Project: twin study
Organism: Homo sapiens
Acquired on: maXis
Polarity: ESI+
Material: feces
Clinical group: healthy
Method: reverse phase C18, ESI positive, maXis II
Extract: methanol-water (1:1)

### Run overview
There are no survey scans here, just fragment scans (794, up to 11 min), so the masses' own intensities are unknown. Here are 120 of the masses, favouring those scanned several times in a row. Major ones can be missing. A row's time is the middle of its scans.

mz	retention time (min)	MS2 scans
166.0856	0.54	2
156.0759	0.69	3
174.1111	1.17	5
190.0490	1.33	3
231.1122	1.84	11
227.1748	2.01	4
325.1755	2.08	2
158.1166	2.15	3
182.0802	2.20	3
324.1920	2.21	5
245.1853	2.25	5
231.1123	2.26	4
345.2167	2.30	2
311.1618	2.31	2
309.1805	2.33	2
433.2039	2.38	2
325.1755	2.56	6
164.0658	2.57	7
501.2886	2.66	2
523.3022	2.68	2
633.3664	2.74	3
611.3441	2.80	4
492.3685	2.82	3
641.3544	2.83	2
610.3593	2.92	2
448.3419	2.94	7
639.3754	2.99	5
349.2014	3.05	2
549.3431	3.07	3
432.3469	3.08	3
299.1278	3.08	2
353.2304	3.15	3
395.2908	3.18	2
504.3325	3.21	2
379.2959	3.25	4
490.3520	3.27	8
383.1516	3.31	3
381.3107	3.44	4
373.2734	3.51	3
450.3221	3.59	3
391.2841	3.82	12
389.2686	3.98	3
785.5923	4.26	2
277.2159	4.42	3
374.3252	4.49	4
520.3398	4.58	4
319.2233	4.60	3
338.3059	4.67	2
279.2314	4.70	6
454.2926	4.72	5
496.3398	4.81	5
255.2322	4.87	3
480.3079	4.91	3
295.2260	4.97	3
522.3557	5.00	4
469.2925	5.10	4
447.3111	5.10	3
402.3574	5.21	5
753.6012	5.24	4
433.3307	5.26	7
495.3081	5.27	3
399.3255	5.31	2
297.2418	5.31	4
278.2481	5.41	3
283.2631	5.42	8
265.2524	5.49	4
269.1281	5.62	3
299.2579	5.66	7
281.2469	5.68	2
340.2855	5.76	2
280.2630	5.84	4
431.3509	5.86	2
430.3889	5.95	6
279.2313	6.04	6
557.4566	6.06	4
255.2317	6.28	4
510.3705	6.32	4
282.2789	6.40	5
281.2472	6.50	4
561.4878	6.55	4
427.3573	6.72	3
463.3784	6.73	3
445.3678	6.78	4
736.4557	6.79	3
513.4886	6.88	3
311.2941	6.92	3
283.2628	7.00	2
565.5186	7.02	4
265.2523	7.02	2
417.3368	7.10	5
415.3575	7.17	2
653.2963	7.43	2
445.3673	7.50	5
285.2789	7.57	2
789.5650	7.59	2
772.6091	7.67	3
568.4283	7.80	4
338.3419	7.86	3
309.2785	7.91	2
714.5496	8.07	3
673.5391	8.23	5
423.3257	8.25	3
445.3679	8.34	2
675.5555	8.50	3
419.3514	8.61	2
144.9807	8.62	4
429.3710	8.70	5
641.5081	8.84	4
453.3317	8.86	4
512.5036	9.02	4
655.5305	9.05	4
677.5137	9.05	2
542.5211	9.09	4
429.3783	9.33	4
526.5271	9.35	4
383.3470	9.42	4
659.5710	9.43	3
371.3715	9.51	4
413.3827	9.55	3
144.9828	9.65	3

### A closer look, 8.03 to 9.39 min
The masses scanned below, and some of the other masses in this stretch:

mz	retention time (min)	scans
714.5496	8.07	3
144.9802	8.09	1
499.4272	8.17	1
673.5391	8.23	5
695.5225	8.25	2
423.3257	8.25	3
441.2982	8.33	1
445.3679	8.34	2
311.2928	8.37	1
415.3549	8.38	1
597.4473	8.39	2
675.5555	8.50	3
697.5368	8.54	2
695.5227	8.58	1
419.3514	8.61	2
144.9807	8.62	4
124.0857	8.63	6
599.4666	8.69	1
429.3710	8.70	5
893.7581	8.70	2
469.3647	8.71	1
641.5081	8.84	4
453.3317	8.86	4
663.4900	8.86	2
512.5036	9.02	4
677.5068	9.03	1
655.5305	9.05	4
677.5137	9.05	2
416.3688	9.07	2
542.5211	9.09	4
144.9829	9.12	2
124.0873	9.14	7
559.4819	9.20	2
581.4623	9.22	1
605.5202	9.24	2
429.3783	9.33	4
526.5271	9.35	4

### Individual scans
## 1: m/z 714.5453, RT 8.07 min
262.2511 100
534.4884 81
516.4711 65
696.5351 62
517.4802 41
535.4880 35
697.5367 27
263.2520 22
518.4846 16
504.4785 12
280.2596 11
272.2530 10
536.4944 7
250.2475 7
Tentatively the lipid HexCer 34:2;O3 (C40H75NO9, [M+H]+). This scan alone may not settle the call.
Peak formulas, by exact mass:
  696.5351 C40H74NO8+ loss of H2O
  517.4802 C31H65O5+
  262.2511 C18H32N+

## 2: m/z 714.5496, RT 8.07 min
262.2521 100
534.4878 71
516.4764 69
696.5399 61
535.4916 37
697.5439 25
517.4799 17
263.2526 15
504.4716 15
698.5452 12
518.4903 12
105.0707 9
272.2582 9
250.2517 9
Tentatively the lipid HexCer 34:2;O3 (C40H75NO9, [M+H]+).
Peak formulas, by exact mass:
  696.5399 C40H74NO8+ loss of H2O
  534.4878 C34H64NO3+
  518.4903 C34H64NO2+
  516.4764 C34H62NO2+
  504.4716 C33H62NO2+
  272.2582 C16H34NO2+
  262.2521 C18H32N+
  250.2517 C17H32N+

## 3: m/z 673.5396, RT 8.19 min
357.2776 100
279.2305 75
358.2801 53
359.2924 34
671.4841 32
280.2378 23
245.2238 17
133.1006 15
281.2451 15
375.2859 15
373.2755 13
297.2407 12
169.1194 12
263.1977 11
Ion formula probably C42H73O6+.
Peak formulas, by exact mass:
  375.2859 C24H39O3+
  359.2924 C24H39O2+
  357.2776 C24H37O2+
  297.2407 C18H33O3+
  281.2451 C18H33O2+
  279.2305 C18H31O2+
  263.1977 C17H27O2+
  245.2238 C18H29+
  133.1006 C10H13+

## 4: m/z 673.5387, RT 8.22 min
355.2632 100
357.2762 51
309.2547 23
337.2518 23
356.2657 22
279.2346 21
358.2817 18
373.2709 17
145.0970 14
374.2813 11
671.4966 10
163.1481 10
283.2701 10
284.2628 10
Composition C42H73O6+; not identified further. This scan alone may not settle the call.

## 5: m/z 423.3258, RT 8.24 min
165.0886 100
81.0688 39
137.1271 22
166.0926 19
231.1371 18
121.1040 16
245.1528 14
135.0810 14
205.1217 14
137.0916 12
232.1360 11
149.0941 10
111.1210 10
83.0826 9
Ion formula probably C29H43O2+. Some main peaks are unassigned, so the spectrum may be mixed.

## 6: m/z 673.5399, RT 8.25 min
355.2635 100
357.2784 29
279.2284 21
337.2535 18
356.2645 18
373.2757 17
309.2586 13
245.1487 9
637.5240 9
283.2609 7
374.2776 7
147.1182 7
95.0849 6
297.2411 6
Composition C42H73O6+; not identified further. This scan alone may not settle the call.

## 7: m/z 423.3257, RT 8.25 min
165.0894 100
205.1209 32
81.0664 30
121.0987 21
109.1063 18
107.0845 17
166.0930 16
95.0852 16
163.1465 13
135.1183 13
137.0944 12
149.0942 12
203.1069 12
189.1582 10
Ion formula probably C29H43O2+. Class: Prenol lipids.
Peak formulas, by exact mass:
  205.1209 C13H17O2+
  165.0894 C10H13O2+
  163.1465 C12H19+
  149.0942 C10H13O+
  137.0944 C9H13O+
  107.0845 C8H11+
  95.0852 C7H11+

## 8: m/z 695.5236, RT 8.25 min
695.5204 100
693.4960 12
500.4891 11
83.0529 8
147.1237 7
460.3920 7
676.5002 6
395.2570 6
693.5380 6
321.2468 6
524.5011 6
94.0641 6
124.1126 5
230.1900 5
Ion formula probably C42H72NaO6+. This ion alone may not settle the call.

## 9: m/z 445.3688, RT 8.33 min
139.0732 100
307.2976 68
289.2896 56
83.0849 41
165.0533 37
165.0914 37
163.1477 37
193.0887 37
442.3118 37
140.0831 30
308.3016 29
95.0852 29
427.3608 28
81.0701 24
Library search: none. No confident formula. Low-mass fragments fit 163.1477 C12H19+, 95.0852 C7H11+, 83.0849 C6H11+, 81.0701 C6H9+.

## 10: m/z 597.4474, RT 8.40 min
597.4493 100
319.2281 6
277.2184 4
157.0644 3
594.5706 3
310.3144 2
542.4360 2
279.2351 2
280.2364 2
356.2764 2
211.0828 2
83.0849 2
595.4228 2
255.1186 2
Ion formula probably C36H62NaO5+. This ion alone may not settle the call.

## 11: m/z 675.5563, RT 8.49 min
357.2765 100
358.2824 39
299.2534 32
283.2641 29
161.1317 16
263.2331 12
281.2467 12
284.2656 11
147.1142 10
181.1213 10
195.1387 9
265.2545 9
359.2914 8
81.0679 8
Likely formula C42H74O6 ([M+H]+, ion C42H75O6+). Class: Steroids and steroid derivatives.
Chance of each structure for C42H74O6 [M+H]+:
  CCCCCCC(O)CCCCCCCCCCC(=O)OC1CCC2(C)C(CCC3C2CC(O)C2(C)C(C(C)CCC(=O)O)CCC32)C1 (in silico): 0.08
  CCCCCCC(O)CCCCCCCCCCC(=O)OC1CCC2(C)C(C1)CC(O)C1C2CCC2(C)C(C(C)CCC(=O)O)CCC12 (in silico): 0.06
  not listed: 0.86
Peak formulas, by exact mass:
  359.2914 C24H39O2+
  357.2765 C24H37O2+
  281.2467 C18H33O2+
  181.1213 C11H17O2+
  161.1317 C12H17+

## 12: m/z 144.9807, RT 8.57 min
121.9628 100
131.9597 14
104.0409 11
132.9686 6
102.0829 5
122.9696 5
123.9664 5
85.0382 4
Reads as inorganic or metal-containing ion.

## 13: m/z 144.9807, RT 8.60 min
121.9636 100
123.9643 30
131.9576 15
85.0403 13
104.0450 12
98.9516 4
Ion formula probably C2H7ClO3P+. This scan alone may not settle the call. Some main peaks are unassigned, so the spectrum may be mixed.

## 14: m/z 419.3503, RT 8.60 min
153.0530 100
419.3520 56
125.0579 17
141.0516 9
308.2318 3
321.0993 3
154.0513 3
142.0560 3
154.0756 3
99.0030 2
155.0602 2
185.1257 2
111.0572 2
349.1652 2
Ion formula probably C27H47O3+. This scan alone may not settle the call.
Peak formulas, by exact mass:
  419.3520 C27H47O3+ (precursor)
  153.0530 C8H9O3+
  125.0579 C7H9O2+

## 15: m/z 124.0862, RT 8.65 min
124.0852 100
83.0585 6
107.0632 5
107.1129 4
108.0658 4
Composition C6H10N3+; not identified further. This scan alone may not settle the call.

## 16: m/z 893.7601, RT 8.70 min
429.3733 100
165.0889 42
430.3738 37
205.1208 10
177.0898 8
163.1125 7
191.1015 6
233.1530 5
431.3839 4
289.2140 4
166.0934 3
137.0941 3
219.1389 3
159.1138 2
Ion formula probably C58H101O6+. This scan alone may not settle the call.

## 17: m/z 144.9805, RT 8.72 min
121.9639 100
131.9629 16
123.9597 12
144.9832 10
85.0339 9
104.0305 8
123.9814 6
Reads as inorganic or metal-containing ion.

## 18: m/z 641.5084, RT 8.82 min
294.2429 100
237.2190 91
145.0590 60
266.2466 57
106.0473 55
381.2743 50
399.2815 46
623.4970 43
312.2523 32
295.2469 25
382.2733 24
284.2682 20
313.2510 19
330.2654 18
Composition C36H69N2O7+; not identified further.
Peak formulas, by exact mass:
  623.4970 C36H67N2O6+ loss of H2O
  399.2815 C21H39N2O5+
  381.2743 C21H37N2O4+
  330.2654 C21H34N2O+•
  313.2510 C22H33O+
  312.2523 C18H34NO3+
  266.2466 C17H32NO+
  237.2190 C16H29O+
  145.0590 C5H9N2O3+

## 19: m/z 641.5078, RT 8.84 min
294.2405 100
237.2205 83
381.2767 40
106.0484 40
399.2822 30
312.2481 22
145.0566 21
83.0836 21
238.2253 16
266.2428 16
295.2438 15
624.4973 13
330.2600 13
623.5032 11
Likely formula C36H68N2O7 ([M+H]+, ion C36H69N2O7+).
Chance of each structure for C36H68N2O7 [M+H]+:
  Topostin D (D640), CCCCCCCCCCCCCC(CC(=O)NCC(=O)NC(CO)C(=O)O)OC(=O)CCCCCCCCCCCC(C)C: 0.21
  CC(C)CCCCCCCCCCCC(=O)OC(CCCCCCCCCCC(C)C)CC(=O)NCC(=O)NC(CO)C(=O)O: 0.20
  NAGlySer 15:0/16:0, CCCCCCCCCCCCCCC(=O)OC(CCCCCCCC)CCCCCCC(=O)NCC(=O)NC(CO)C(=O)O: 0.13
  not listed: 0.46
Peak formulas, by exact mass:
  399.2822 C21H39N2O5+
  330.2600 C18H36NO4+
  294.2405 C18H32NO2+
  237.2205 C16H29O+
  106.0484 C3H8NO3+

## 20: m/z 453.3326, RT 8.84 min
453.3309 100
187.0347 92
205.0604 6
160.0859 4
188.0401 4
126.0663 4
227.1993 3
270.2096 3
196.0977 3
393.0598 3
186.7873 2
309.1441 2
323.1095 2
Ion formula probably C30H45O3+. This scan alone may not settle the call.

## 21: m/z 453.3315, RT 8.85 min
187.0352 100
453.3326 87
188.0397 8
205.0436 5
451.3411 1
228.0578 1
Ion formula probably C28H46NaO3+.
Chance of each structure for C28H46O3 [M+Na]+:
  Cc1c(O)cc2c(c1C=O)OC(C)(CCCC(C)CCCC(C)CCCC(C)C)CC2: 0.11
  Cc1cc(O)c(C=O)c2c1OC(C)(CCCC(C)CCCC(C)CCCC(C)C)CC2: 0.10
  CC(=O)c1c(O)ccc2c1OC(C)(CCCC(C)CCCC(C)CCCC(C)C)CC2: 0.06
  CC(=O)c1cc2c(cc1O)OC(C)(CCCC(C)CCCC(C)CCCC(C)C)CC2: 0.04
  not listed: 0.69
Peak formulas, by exact mass:
  453.3326 C28H46NaO3+ (precursor)
  187.0352 C9H8NaO3+

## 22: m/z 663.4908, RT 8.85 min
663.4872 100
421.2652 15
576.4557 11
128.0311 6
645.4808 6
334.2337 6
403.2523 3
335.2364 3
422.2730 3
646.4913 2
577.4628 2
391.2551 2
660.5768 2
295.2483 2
Comes out with scan 19, and the two masses fit one molecule, C36H68N2O7, as [M+H]+ there and [M+Na]+ here. That would make the ion C36H68N2NaO7+.
Chance of each structure for C36H68N2O7 [M+Na]+:
  CC(C)CCCCCCCCCCCC(=O)OC(CCCCCCCCCCC(C)C)CC(=O)NCC(=O)NC(CO)C(=O)O: 0.39
  Topostin D (D640), CCCCCCCCCCCCCC(CC(=O)NCC(=O)NC(CO)C(=O)O)OC(=O)CCCCCCCCCCCC(C)C: 0.13
  NAGlySer 15:0/16:0, CCCCCCCCCCCCCCC(=O)OC(CCCCCCCC)CCCCCCC(=O)NCC(=O)NC(CO)C(=O)O: 0.05
  not listed: 0.43
Peak formulas, by exact mass:
  663.4872 C36H68N2NaO7+ (precursor)
  645.4808 C36H66N2NaO6+ loss of H2O
  421.2652 C21H38N2NaO5+
  403.2523 C21H36N2NaO4+
  391.2551 C20H36N2NaO4+
  128.0311 C3H7NNaO3+

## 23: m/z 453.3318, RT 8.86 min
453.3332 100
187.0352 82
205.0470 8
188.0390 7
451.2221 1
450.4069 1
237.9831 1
Ion formula probably C28H46NaO3+.
Chance of each structure for C28H46O3 [M+Na]+:
  Cc1c(O)cc2c(c1C=O)OC(C)(CCCC(C)CCCC(C)CCCC(C)C)CC2: 0.11
  Cc1cc(O)c(C=O)c2c1OC(C)(CCCC(C)CCCC(C)CCCC(C)C)CC2: 0.10
  CC(=O)c1c(O)ccc2c1OC(C)(CCCC(C)CCCC(C)CCCC(C)C)CC2: 0.06
  CC(=O)c1cc2c(cc1O)OC(C)(CCCC(C)CCCC(C)CCCC(C)C)CC2: 0.04
  not listed: 0.69
Peak formulas, by exact mass:
  453.3332 C28H46NaO3+ (precursor)
  187.0352 C9H8NaO3+

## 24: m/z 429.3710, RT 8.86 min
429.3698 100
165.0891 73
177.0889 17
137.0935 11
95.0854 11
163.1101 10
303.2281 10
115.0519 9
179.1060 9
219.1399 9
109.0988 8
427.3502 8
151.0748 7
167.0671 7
Ion formula probably C29H49O2+.
Chance of each structure for C29H48O2 [M+H]+:
  Cc1c(C)c2c(c(C)c1O)C=CC(C)(CCCC(C)CCCC(C)CCCC(C)C)O2: 0.42
  C=C(C)C(CCC(C)CCCC(C)C)CCC1(C)CCc2c(C)c(O)c(C)c(C)c2O1: 0.04
  not listed: 0.54
Peak formulas, by exact mass:
  429.3698 C29H49O2+ (precursor)
  303.2281 C20H31O2+
  179.1060 C11H15O2+
  177.0889 C11H13O2+
  165.0891 C10H13O2+
  163.1101 C11H15O+
  151.0748 C9H11O2+
  95.0854 C7H11+

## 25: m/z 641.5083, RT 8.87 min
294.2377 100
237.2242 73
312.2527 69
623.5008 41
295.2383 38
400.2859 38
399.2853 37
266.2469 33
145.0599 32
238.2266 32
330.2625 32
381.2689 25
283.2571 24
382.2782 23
Composition C36H69N2O7+; not identified further.

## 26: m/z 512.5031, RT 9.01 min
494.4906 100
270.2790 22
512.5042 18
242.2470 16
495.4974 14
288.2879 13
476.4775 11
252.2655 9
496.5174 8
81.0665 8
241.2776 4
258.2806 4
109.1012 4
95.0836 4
Likely formula C32H65NO3 ([M+H]+, ion C32H66NO3+). Class: Sphingolipids.
Peak formulas, by exact mass:
  494.4906 C32H64NO2+ loss of H2O
  476.4775 C32H62NO+ loss of 2 H2O
  288.2879 C17H38NO2+
  270.2790 C17H36NO+
  252.2655 C17H34N+
  242.2470 C15H32NO+
  109.1012 C8H13+

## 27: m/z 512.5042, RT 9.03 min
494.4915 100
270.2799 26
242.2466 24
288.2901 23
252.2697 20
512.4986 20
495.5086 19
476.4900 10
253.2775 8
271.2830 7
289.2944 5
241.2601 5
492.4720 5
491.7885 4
Tentatively the lipid Cer 32:0;O2 (C32H65NO3, [M+H]+). This scan alone may not settle the call.
Peak formulas, by exact mass:
  512.4986 C32H66NO3+ (precursor)
  494.4915 C32H64NO2+ loss of H2O
  242.2466 C15H32NO+

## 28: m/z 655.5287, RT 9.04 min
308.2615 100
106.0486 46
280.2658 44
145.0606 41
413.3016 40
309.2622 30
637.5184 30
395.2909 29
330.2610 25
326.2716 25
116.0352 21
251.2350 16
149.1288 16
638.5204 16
Ion formula probably C37H71N2O7+. This scan alone may not settle the call.

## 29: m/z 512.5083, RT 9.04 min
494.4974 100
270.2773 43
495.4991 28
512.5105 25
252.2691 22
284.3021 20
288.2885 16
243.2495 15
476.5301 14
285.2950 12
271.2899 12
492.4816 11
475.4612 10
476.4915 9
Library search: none. No confident formula. Losses from the precursor: HCl to 476.5301.

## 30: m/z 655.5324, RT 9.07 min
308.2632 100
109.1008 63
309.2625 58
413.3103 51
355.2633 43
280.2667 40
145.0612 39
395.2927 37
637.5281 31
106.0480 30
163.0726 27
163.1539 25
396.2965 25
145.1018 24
Ion formula probably C42H71O5+. This scan alone may not settle the call. Some main peaks are unassigned, so the spectrum may be mixed.

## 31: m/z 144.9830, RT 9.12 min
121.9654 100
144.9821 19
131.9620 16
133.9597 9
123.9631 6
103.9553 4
Ion formula probably C5H2N2NaS+. This scan alone may not settle the call. Some main peaks are unassigned, so the spectrum may be mixed.

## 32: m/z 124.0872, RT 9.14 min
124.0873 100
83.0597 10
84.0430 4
Composition C6H10N3+; not identified further. This scan alone may not settle the call.
Peak formulas, by exact mass:
  124.0873 C6H10N3+ (precursor)
  83.0597 C4H7N2+ loss of C2H3N

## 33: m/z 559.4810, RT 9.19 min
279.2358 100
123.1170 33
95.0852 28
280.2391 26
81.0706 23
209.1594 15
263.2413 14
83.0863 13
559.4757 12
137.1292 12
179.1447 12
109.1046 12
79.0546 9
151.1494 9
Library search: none. No confident formula. Low-mass fragments fit 123.1170 C9H15+, 95.0852 C7H11+, 79.0546 C6H7+.

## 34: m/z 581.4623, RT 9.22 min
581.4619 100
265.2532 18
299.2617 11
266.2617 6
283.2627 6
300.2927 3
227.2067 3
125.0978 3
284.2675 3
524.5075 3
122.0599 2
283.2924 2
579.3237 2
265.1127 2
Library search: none. No confident formula. Low-mass fragments fit 122.0599 C7H8NO+.

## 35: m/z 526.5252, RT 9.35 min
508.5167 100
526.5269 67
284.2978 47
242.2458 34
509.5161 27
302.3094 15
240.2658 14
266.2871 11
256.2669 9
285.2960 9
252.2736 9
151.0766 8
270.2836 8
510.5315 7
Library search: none. No confident formula.

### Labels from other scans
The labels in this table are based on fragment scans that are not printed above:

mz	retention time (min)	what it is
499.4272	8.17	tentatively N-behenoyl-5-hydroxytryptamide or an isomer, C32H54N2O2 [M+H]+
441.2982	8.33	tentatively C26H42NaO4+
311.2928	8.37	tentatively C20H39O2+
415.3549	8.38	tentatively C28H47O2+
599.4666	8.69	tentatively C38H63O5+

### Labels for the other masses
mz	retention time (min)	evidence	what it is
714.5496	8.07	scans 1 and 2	tentatively HexCer 34:2;O3, C40H75NO9 [M+H]+
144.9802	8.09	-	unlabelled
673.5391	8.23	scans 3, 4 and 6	tentatively C42H73O6+
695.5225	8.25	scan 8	tentatively C42H72NaO6+
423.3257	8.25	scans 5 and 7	tentatively C29H43O2+ (the spectrum may be mixed)
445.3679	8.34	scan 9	unlabelled
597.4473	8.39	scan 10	tentatively C36H62NaO5+
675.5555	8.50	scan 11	probably C42H74O6 [M+H]+
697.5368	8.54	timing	probably [M+Na]+ of the molecule that gives 675.5555 (C42H74O6)
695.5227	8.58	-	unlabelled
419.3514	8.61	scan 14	tentatively C27H47O3+
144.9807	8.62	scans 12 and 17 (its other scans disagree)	probably an inorganic or metal-containing ion
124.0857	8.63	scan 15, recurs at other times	probably C6H10N3+ (perhaps background, or a peak's tail)
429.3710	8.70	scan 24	tentatively C29H49O2+
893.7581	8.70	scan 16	tentatively C58H101O6+
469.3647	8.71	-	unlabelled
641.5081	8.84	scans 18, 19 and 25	probably C36H68N2O7 [M+H]+
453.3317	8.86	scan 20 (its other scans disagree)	tentatively C30H45O3+
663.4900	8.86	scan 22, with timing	probably [M+Na]+ of the molecule that gives 641.5081 (C36H68N2O7)
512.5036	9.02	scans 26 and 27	tentatively Cer 32:0;O2, C32H65NO3 [M+H]+
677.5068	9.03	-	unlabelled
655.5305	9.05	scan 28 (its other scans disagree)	tentatively C37H71N2O7+
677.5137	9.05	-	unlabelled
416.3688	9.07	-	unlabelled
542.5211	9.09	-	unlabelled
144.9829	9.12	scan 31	tentatively C5H2N2NaS+ (the spectrum may be mixed)
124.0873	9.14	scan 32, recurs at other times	probably C6H10N3+ (perhaps background, or a peak's tail)
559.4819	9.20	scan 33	unlabelled
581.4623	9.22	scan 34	unlabelled
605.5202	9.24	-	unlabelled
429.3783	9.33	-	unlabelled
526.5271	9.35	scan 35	unlabelled

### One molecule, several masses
- At 8.50 min, 2 masses probably come from one molecule, C42H74O6: 675.5555 [M+H]+ and 697.5368 [M+Na]+.
- At 8.84 min, 2 masses probably come from one molecule, C36H68N2O7: 641.5081 [M+H]+ and 663.4900 [M+Na]+.